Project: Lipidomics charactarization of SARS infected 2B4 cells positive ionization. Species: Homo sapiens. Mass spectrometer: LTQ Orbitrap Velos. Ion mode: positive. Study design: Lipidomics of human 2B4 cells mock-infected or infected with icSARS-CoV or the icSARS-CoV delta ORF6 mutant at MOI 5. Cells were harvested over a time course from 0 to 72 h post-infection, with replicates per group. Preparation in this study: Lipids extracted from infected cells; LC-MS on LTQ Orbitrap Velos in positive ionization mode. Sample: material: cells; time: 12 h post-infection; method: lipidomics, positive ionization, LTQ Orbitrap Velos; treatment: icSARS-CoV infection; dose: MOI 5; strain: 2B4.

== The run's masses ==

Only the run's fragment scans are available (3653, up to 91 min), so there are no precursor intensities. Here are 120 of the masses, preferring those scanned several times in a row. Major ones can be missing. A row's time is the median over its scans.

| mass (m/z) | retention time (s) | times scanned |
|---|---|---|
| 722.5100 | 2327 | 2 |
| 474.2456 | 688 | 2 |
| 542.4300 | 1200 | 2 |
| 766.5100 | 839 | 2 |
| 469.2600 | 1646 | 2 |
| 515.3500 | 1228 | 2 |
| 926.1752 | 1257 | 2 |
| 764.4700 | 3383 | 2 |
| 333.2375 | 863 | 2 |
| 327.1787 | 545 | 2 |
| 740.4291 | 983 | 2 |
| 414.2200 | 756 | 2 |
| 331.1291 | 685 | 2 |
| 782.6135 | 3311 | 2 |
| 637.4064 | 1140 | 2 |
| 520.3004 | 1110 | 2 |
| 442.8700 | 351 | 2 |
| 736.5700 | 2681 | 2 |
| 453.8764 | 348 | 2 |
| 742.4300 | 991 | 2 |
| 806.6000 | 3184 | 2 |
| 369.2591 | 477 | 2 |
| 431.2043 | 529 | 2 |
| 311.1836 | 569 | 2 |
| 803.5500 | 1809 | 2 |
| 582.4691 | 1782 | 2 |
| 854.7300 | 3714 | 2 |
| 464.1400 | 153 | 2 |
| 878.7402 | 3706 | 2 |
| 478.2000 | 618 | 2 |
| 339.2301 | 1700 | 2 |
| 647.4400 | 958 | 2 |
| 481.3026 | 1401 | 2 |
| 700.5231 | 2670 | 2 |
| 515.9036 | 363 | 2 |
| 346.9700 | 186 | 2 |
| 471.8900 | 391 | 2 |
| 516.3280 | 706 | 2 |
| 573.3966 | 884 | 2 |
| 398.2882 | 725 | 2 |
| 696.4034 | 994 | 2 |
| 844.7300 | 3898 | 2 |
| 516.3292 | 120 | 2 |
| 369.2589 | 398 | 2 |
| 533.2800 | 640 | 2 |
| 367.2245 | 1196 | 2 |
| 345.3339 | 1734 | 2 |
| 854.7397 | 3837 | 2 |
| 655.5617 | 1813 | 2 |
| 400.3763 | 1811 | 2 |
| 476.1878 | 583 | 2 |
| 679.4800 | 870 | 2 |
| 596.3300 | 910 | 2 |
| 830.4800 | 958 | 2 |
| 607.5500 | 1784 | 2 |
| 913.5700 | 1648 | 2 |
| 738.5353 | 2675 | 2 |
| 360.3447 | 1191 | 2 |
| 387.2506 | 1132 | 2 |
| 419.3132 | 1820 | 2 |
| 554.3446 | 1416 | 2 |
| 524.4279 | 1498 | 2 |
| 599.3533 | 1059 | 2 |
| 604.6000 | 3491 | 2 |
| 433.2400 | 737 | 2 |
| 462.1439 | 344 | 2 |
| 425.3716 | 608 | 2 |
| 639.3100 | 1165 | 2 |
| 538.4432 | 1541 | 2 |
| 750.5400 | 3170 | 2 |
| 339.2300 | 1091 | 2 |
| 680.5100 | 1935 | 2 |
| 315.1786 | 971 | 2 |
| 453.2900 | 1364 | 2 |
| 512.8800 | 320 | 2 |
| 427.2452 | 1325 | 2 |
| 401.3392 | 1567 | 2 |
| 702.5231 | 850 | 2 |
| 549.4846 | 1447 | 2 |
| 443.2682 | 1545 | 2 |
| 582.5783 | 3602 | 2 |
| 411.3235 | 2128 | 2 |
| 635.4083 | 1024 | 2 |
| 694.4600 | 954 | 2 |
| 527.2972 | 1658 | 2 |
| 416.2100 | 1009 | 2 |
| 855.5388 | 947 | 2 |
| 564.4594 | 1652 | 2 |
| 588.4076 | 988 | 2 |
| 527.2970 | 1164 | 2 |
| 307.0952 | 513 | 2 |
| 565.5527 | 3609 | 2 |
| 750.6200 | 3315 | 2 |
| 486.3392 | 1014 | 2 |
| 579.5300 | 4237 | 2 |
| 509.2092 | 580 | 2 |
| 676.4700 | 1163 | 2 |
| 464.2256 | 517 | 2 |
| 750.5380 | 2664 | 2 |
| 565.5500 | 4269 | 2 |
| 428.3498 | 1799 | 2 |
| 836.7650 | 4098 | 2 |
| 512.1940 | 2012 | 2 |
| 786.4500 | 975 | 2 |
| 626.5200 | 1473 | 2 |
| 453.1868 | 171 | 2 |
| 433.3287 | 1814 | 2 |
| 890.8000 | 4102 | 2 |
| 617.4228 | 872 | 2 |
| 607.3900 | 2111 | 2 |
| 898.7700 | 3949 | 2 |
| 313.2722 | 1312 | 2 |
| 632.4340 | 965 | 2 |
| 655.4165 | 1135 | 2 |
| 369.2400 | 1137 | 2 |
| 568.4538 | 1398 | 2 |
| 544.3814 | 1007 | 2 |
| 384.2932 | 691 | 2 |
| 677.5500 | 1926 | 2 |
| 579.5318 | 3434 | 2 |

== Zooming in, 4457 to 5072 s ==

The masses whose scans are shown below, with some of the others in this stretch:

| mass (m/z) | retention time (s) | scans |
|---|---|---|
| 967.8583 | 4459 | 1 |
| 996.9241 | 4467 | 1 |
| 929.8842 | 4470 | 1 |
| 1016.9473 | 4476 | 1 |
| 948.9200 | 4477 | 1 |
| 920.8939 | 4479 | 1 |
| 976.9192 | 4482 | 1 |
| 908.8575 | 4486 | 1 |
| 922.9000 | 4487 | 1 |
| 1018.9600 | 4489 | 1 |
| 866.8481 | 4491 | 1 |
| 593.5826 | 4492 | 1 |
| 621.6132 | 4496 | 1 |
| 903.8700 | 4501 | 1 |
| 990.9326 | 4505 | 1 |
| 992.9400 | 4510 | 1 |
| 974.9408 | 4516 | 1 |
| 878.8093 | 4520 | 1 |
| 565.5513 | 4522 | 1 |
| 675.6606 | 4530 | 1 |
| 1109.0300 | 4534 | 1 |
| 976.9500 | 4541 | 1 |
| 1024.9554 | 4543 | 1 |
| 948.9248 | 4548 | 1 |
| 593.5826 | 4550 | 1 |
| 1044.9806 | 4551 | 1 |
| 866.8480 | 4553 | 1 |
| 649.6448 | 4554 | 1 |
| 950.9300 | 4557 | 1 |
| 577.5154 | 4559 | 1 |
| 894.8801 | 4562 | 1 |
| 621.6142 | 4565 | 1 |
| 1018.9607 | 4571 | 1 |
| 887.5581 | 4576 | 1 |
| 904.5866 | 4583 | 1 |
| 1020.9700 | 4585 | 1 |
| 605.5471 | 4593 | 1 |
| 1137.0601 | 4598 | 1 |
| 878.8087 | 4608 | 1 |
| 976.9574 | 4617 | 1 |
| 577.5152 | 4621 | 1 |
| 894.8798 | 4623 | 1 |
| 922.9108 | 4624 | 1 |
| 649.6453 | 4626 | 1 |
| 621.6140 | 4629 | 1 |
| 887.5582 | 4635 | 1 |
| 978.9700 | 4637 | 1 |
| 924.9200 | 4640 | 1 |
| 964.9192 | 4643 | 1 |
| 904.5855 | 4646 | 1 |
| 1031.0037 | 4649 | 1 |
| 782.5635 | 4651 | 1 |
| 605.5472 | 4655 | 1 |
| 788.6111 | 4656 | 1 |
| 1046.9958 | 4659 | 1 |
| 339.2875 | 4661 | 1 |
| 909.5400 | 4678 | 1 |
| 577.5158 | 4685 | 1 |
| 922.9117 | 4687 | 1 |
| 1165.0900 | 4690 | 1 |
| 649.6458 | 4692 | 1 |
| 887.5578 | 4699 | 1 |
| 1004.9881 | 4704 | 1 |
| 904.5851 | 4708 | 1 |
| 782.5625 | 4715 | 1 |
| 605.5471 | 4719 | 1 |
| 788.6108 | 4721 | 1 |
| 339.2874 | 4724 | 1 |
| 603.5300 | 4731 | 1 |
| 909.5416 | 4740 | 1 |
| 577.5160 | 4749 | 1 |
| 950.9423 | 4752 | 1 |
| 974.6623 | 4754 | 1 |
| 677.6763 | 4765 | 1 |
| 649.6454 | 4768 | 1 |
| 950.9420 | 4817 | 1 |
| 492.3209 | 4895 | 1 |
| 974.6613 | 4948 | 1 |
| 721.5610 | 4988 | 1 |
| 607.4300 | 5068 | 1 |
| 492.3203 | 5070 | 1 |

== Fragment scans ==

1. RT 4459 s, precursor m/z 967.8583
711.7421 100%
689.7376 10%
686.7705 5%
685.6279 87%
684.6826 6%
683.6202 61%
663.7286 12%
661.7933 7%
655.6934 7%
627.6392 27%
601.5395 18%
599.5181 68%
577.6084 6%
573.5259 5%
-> Best ion formula, uncertain: C61H116NaO6+. A better scan would help confirm this.

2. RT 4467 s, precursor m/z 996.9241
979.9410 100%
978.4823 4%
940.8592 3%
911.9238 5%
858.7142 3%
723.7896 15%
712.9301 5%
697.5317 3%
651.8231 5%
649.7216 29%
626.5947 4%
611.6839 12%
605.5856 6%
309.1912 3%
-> Best ion formula, uncertain: C65H122NO5+. Another ion of the same compound would help confirm this.

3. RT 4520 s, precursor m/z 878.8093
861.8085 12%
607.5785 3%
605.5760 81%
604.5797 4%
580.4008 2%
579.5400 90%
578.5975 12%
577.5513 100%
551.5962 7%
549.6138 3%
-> The ion is C55H108NO6+. A better scan would help confirm this.

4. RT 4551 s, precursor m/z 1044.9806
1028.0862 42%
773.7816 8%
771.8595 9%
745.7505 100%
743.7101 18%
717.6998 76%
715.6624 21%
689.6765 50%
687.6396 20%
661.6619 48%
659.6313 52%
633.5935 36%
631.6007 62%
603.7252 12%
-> Best ion formula, uncertain: C67H130NO6+.

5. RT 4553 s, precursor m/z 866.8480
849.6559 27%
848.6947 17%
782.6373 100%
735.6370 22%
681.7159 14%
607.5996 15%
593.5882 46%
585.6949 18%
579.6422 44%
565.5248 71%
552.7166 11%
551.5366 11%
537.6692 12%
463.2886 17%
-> Best ion formula, uncertain: C55H112NO5+.

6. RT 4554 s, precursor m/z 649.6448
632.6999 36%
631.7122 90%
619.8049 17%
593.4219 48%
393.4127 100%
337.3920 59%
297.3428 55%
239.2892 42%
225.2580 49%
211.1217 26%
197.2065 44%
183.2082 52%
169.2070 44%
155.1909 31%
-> Best ion formula, uncertain: C43H85O3+. A better scan would help confirm this. Much of the strong signal is not assigned to this ion.

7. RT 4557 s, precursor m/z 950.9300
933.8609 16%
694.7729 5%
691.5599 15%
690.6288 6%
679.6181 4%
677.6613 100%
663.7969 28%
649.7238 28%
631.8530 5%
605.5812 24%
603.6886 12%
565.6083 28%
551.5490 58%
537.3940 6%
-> Best ion formula, uncertain: C61H122NO5+. What was isolated is the M+2 isotope of that ion.

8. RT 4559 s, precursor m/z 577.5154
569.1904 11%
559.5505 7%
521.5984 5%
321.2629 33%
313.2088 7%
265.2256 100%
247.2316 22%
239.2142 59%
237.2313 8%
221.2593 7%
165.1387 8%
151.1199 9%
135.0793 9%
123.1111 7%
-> The ion is C37H69O4+. A better scan would help confirm this.

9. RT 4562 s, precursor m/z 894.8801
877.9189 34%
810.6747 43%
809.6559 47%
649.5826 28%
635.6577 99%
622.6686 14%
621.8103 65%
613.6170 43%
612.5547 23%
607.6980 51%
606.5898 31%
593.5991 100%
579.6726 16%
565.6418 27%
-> Best ion formula, uncertain: C57H116NO5+.

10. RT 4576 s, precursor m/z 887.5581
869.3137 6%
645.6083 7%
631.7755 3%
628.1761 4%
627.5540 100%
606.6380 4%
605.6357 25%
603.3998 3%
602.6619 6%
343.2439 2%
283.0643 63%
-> A weak lead: PI 38:4, C47H83O13P, [M+H]+. (p = 0.66).
Peaks:
  627.5540 = C38H75O6+
  283.0643 = C9H15O10+

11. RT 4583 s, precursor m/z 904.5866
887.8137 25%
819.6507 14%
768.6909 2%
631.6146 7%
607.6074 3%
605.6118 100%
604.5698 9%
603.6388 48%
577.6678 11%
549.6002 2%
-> A weak lead: PI 38:4, C47H83O13P, [M+NH4]+. (p = 0.51).
Peaks:
  603.6388 = C42H83O+

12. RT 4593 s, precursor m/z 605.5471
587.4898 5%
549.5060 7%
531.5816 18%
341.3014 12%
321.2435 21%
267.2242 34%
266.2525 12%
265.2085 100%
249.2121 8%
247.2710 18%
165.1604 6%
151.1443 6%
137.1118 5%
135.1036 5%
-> Best ion formula, uncertain: C39H73O4+. A better scan would help confirm this.

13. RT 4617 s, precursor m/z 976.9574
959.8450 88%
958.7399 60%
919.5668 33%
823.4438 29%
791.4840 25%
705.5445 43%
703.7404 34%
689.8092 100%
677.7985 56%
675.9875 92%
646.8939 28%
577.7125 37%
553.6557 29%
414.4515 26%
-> Best ion formula, uncertain: C63H126NO5+. A better scan would help confirm this.

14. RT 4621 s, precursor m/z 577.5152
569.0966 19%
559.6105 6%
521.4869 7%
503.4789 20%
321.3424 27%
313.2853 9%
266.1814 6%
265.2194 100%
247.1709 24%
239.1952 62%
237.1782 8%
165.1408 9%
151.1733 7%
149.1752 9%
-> Best ion formula, uncertain: C37H69O4+. A better scan would help confirm this.

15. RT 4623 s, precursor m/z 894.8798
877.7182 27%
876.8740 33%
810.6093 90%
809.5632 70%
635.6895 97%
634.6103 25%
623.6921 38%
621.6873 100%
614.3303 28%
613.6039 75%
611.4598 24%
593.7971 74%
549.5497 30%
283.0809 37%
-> A weak lead: Cer 57:0;O4, C57H115NO5, [M+H]+.

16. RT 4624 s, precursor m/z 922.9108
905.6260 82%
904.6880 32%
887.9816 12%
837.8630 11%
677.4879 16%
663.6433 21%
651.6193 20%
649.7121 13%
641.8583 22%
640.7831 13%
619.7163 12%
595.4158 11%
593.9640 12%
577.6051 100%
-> Best ion formula, uncertain: C59H120NO5+. A better scan would help confirm this.

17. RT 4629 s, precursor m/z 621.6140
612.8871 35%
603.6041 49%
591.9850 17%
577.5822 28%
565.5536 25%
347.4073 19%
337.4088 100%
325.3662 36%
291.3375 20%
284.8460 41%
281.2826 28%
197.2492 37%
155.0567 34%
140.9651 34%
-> Precursor loses H2O to 603.6041, C4H8 to 565.5536. No formula scored well. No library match.

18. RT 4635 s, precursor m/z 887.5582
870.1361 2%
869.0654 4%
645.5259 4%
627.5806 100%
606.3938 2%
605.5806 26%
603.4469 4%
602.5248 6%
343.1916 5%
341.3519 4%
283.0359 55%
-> Likely formula C45H85O13P ([M+Na]+, ion C45H85NaO13P+). (p = 0.89). Likely class: Glycerophospholipids. A better scan would help confirm this.
Peaks:
  645.5259 = C37H73O8+
  605.5806 = C38H78NaO3+
  603.4469 = C35H65NaO4P+

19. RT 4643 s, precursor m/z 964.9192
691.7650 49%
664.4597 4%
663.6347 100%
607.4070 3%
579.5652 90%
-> The ion is C61H122NO6+.

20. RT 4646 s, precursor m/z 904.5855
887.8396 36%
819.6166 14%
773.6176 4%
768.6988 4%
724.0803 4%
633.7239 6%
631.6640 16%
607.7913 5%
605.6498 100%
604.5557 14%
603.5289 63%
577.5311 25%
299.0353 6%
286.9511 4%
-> Best ion formula, uncertain: C47H87NO13P+.

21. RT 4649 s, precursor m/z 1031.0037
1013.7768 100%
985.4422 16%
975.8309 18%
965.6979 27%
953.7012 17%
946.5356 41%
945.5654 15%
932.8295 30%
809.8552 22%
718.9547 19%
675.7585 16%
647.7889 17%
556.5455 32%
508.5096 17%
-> Best ion formula, uncertain: C67H132NO5+. A better scan would help confirm this.

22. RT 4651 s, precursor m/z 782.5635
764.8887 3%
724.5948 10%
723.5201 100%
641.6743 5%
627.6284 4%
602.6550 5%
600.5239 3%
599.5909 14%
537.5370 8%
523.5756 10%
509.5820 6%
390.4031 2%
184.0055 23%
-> The ion is C42H82NNaO8P+. A better scan would help confirm this.

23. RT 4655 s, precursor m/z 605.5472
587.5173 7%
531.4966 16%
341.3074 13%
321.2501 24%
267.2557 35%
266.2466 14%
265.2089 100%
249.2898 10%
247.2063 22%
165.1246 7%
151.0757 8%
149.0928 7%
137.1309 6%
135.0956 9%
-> Best ion formula, uncertain: C39H73O4+. A better scan would help confirm this.

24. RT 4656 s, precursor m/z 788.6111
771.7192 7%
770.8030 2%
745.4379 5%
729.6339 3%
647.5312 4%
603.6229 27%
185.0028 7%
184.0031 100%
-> Best ion formula, uncertain: C44H87NO8P+.

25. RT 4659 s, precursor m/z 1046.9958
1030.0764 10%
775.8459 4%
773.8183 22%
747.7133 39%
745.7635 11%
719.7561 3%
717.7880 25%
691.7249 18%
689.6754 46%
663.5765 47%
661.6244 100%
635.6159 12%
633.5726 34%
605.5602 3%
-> Best ion formula, uncertain: C67H132NO6+.

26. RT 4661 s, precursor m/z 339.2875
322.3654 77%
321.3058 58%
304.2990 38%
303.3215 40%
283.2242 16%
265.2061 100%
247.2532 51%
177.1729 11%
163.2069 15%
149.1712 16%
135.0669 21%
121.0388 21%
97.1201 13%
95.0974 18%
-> The ion is C21H39O3+. A better scan would help confirm this. Much of the strong signal is not assigned to this ion.

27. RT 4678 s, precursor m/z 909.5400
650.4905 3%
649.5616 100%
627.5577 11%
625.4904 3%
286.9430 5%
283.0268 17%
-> Best ion formula, uncertain: C49H82O13P+. A better scan would help confirm this.

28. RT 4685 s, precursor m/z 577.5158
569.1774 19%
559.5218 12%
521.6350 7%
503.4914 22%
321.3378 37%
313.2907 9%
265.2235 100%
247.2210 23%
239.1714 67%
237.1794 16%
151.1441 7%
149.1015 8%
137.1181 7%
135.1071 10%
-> The ion is C37H69O4+. A better scan would help confirm this.

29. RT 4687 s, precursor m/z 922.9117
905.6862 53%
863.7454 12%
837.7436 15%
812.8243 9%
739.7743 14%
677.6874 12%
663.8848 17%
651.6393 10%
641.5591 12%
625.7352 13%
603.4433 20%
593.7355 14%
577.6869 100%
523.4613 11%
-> Best ion formula, uncertain: C59H120NO5+. A better scan would help confirm this.

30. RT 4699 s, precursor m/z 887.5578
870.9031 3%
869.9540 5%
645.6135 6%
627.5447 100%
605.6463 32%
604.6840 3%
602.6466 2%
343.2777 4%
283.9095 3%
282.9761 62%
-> A weak lead: PI 38:4, C47H83O13P, [M+H]+. A better scan would help confirm this. (p = 0.69).
Peaks:
  645.6135 = C43H81O3+

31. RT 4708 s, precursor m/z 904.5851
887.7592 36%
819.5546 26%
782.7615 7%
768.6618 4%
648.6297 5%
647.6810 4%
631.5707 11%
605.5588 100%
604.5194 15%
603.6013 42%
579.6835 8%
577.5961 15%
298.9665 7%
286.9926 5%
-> Best ion formula, uncertain: C47H87NO13P+. (p = 0.61).
Peaks:
  605.5588 = C36H78O4P+
  286.9926 = C10H8O8P+

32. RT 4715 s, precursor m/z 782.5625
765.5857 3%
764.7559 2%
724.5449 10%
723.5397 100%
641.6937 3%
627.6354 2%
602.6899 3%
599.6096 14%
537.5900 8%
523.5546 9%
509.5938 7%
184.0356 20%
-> Best ion formula, uncertain: C42H82NNaO8P+. Much of the strong signal is not assigned to this ion.

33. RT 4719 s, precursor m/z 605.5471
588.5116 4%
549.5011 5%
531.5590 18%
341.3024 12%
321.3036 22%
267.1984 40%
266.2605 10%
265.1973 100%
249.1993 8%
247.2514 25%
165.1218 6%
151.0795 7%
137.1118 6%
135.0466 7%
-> The ion is C39H73O4+. A better scan would help confirm this.

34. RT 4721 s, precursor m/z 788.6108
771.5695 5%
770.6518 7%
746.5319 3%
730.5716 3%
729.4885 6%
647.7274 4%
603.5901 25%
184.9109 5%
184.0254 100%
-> Best ion formula, uncertain: C44H87NO8P+. A better scan would help confirm this.

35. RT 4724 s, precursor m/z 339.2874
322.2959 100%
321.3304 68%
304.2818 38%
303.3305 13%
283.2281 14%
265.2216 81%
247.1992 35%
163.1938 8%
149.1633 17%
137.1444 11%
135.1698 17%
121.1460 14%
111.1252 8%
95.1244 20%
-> Best ion formula, uncertain: C21H39O3+. A better scan would help confirm this. Much of the strong signal is not assigned to this ion.

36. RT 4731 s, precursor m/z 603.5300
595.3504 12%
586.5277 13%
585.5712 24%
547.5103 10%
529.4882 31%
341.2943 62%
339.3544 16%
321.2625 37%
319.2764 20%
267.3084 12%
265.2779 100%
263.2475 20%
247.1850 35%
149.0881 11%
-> The ion is C39H71O4+. A better scan would help confirm this. Much of the strong signal is not assigned to this ion.

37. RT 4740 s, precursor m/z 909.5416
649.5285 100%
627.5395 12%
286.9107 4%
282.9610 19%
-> A weak lead: PI 38:4, C47H83O13P, [M+Na]+. (p = 0.60).
Peaks:
  627.5395 = C36H77NaO4P+
  282.9610 = C8H5NaO8P+

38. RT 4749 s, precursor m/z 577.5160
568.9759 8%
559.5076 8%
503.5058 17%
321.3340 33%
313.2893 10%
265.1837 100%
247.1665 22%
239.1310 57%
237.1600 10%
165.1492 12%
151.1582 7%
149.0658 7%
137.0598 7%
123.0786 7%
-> The ion is C37H69O4+. A better scan would help confirm this.

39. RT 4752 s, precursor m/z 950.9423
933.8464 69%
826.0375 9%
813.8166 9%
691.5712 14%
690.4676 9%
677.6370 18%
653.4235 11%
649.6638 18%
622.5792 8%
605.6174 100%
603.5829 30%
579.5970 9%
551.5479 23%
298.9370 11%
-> Best ion formula, uncertain: C61H124NO5+. A better scan would help confirm this.

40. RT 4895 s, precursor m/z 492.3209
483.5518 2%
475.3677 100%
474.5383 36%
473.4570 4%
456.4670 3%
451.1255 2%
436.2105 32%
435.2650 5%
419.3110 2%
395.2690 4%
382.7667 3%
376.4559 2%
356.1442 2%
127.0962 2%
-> Best ion formula, uncertain: C28H47NO4P+. Another ion of the same compound would help confirm this. Much of the strong signal is not assigned to this ion.

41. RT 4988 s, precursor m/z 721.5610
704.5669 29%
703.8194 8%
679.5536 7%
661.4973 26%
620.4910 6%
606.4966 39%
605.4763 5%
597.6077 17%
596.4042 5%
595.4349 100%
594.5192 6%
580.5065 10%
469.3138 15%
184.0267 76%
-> A weak lead: SM 37:4;O2, C42H79N2O6P, [M+H-H2O]+. A better scan would help confirm this. (p = 0.64).
Peaks:
  606.4966 = C37H69NO3P+
  605.4763 = C36H66N2O3P+
  597.6077 = C41H77N2+
  595.4349 = C34H62NO5P+•
  580.5065 = C39H66NO2+

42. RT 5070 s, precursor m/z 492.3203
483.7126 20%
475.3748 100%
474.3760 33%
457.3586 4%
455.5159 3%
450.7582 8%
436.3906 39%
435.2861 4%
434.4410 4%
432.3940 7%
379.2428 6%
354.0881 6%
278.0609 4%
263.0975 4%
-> Best ion formula, uncertain: C28H47NO4P+. Another ion of the same compound would help confirm this. Much of the strong signal is not assigned to this ion.

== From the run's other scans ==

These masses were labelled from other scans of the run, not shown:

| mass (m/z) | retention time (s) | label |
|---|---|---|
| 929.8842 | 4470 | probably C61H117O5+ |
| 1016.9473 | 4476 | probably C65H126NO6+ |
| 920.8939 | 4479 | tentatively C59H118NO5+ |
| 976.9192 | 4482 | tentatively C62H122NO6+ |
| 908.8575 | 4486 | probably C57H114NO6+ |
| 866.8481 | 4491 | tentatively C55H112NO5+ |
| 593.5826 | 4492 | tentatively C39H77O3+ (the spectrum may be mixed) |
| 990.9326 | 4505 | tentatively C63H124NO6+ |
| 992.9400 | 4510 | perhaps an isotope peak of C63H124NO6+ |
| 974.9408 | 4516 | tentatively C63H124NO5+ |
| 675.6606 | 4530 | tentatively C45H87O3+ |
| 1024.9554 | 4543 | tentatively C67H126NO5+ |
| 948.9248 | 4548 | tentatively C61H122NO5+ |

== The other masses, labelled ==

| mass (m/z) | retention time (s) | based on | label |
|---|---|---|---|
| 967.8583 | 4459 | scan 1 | tentatively C61H116NaO6+ |
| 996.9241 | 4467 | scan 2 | tentatively C65H122NO5+ |
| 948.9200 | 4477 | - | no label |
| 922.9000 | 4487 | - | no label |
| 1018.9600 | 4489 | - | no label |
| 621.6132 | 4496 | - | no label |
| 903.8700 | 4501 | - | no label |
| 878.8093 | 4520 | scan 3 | probably C55H108NO6+ |
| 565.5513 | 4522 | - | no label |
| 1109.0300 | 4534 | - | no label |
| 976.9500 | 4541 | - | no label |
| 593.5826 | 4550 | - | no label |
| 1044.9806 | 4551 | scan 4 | tentatively C67H130NO6+ |
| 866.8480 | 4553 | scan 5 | tentatively C55H112NO5+ |
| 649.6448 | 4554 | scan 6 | tentatively C43H85O3+ (the spectrum may be mixed) |
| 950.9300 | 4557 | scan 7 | perhaps an isotope peak of C61H122NO5+ |
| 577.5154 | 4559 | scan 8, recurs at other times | probably C37H69O4+ (perhaps background, or a peak's tail) |
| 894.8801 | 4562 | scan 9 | tentatively C57H116NO5+ |
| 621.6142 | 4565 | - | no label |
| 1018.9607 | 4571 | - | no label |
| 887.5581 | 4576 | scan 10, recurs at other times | tentatively PI 38:4, C47H83O13P [M+H]+ (perhaps background, or a peak's tail) |
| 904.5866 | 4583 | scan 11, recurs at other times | tentatively PI 38:4, C47H83O13P [M+NH4]+ (perhaps background, or a peak's tail) |
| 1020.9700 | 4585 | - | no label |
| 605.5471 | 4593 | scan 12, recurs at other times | tentatively C39H73O4+ (perhaps background, or a peak's tail) |
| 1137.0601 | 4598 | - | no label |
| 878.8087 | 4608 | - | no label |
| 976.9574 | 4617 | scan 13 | tentatively C63H126NO5+ |
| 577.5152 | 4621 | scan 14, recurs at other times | tentatively C37H69O4+ (perhaps background, or a peak's tail) |
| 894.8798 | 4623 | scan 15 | tentatively Cer 57:0;O4, C57H115NO5 [M+H]+ |
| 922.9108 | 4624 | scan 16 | tentatively C59H120NO5+ |
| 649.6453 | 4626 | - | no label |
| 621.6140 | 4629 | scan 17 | no label |
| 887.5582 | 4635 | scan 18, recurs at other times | probably C45H85O13P [M+Na]+ (perhaps background, or a peak's tail) |
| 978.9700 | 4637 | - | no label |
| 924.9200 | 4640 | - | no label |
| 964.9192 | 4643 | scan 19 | probably C61H122NO6+ |
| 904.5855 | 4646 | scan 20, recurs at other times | tentatively C47H87NO13P+ (perhaps background, or a peak's tail) |
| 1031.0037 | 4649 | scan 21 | tentatively C67H132NO5+ |
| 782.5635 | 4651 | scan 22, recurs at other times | probably C42H82NNaO8P+ (perhaps background, or a peak's tail) |
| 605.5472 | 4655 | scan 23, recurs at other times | tentatively C39H73O4+ (perhaps background, or a peak's tail) |
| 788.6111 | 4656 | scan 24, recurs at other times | tentatively C44H87NO8P+ (perhaps background, or a peak's tail) |
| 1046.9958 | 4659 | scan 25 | tentatively C67H132NO6+ |
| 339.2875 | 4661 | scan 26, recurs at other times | probably C21H39O3+ (the spectrum may be mixed) (perhaps background, or a peak's tail) |
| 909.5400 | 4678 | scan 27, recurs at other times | tentatively C49H82O13P+ (perhaps background, or a peak's tail) |
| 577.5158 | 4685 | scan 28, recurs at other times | probably C37H69O4+ (perhaps background, or a peak's tail) |
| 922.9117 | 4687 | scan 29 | tentatively C59H120NO5+ |
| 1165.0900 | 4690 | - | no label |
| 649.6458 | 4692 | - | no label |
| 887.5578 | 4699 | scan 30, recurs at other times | tentatively PI 38:4, C47H83O13P [M+H]+ (perhaps background, or a peak's tail) |
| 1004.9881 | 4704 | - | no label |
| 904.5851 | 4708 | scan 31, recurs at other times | tentatively C47H87NO13P+ (perhaps background, or a peak's tail) |
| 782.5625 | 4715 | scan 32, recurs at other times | tentatively C42H82NNaO8P+ (the spectrum may be mixed) (perhaps background, or a peak's tail) |
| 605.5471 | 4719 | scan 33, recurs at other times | probably C39H73O4+ (perhaps background, or a peak's tail) |
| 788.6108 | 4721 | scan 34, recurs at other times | tentatively C44H87NO8P+ (perhaps background, or a peak's tail) |
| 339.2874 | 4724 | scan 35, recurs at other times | tentatively C21H39O3+ (the spectrum may be mixed) (perhaps background, or a peak's tail) |
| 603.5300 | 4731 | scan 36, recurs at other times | probably C39H71O4+ (the spectrum may be mixed) (perhaps background, or a peak's tail) |
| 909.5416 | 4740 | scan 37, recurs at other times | tentatively PI 38:4, C47H83O13P [M+Na]+ (perhaps background, or a peak's tail) |
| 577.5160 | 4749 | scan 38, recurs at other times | probably C37H69O4+ (perhaps background, or a peak's tail) |
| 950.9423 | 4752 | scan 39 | tentatively C61H124NO5+ |
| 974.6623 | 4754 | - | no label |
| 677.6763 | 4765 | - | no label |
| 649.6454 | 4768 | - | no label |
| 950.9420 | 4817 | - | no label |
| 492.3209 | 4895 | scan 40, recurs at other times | tentatively C28H47NO4P+ (the spectrum may be mixed) (perhaps background, or a peak's tail) |
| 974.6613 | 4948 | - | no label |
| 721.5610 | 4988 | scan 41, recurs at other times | tentatively SM 37:4;O2, C42H79N2O6P [M+H-H2O]+ (perhaps background, or a peak's tail) |
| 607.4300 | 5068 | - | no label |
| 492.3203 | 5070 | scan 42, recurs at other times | tentatively C28H47NO4P+ (the spectrum may be mixed) (perhaps background, or a peak's tail) |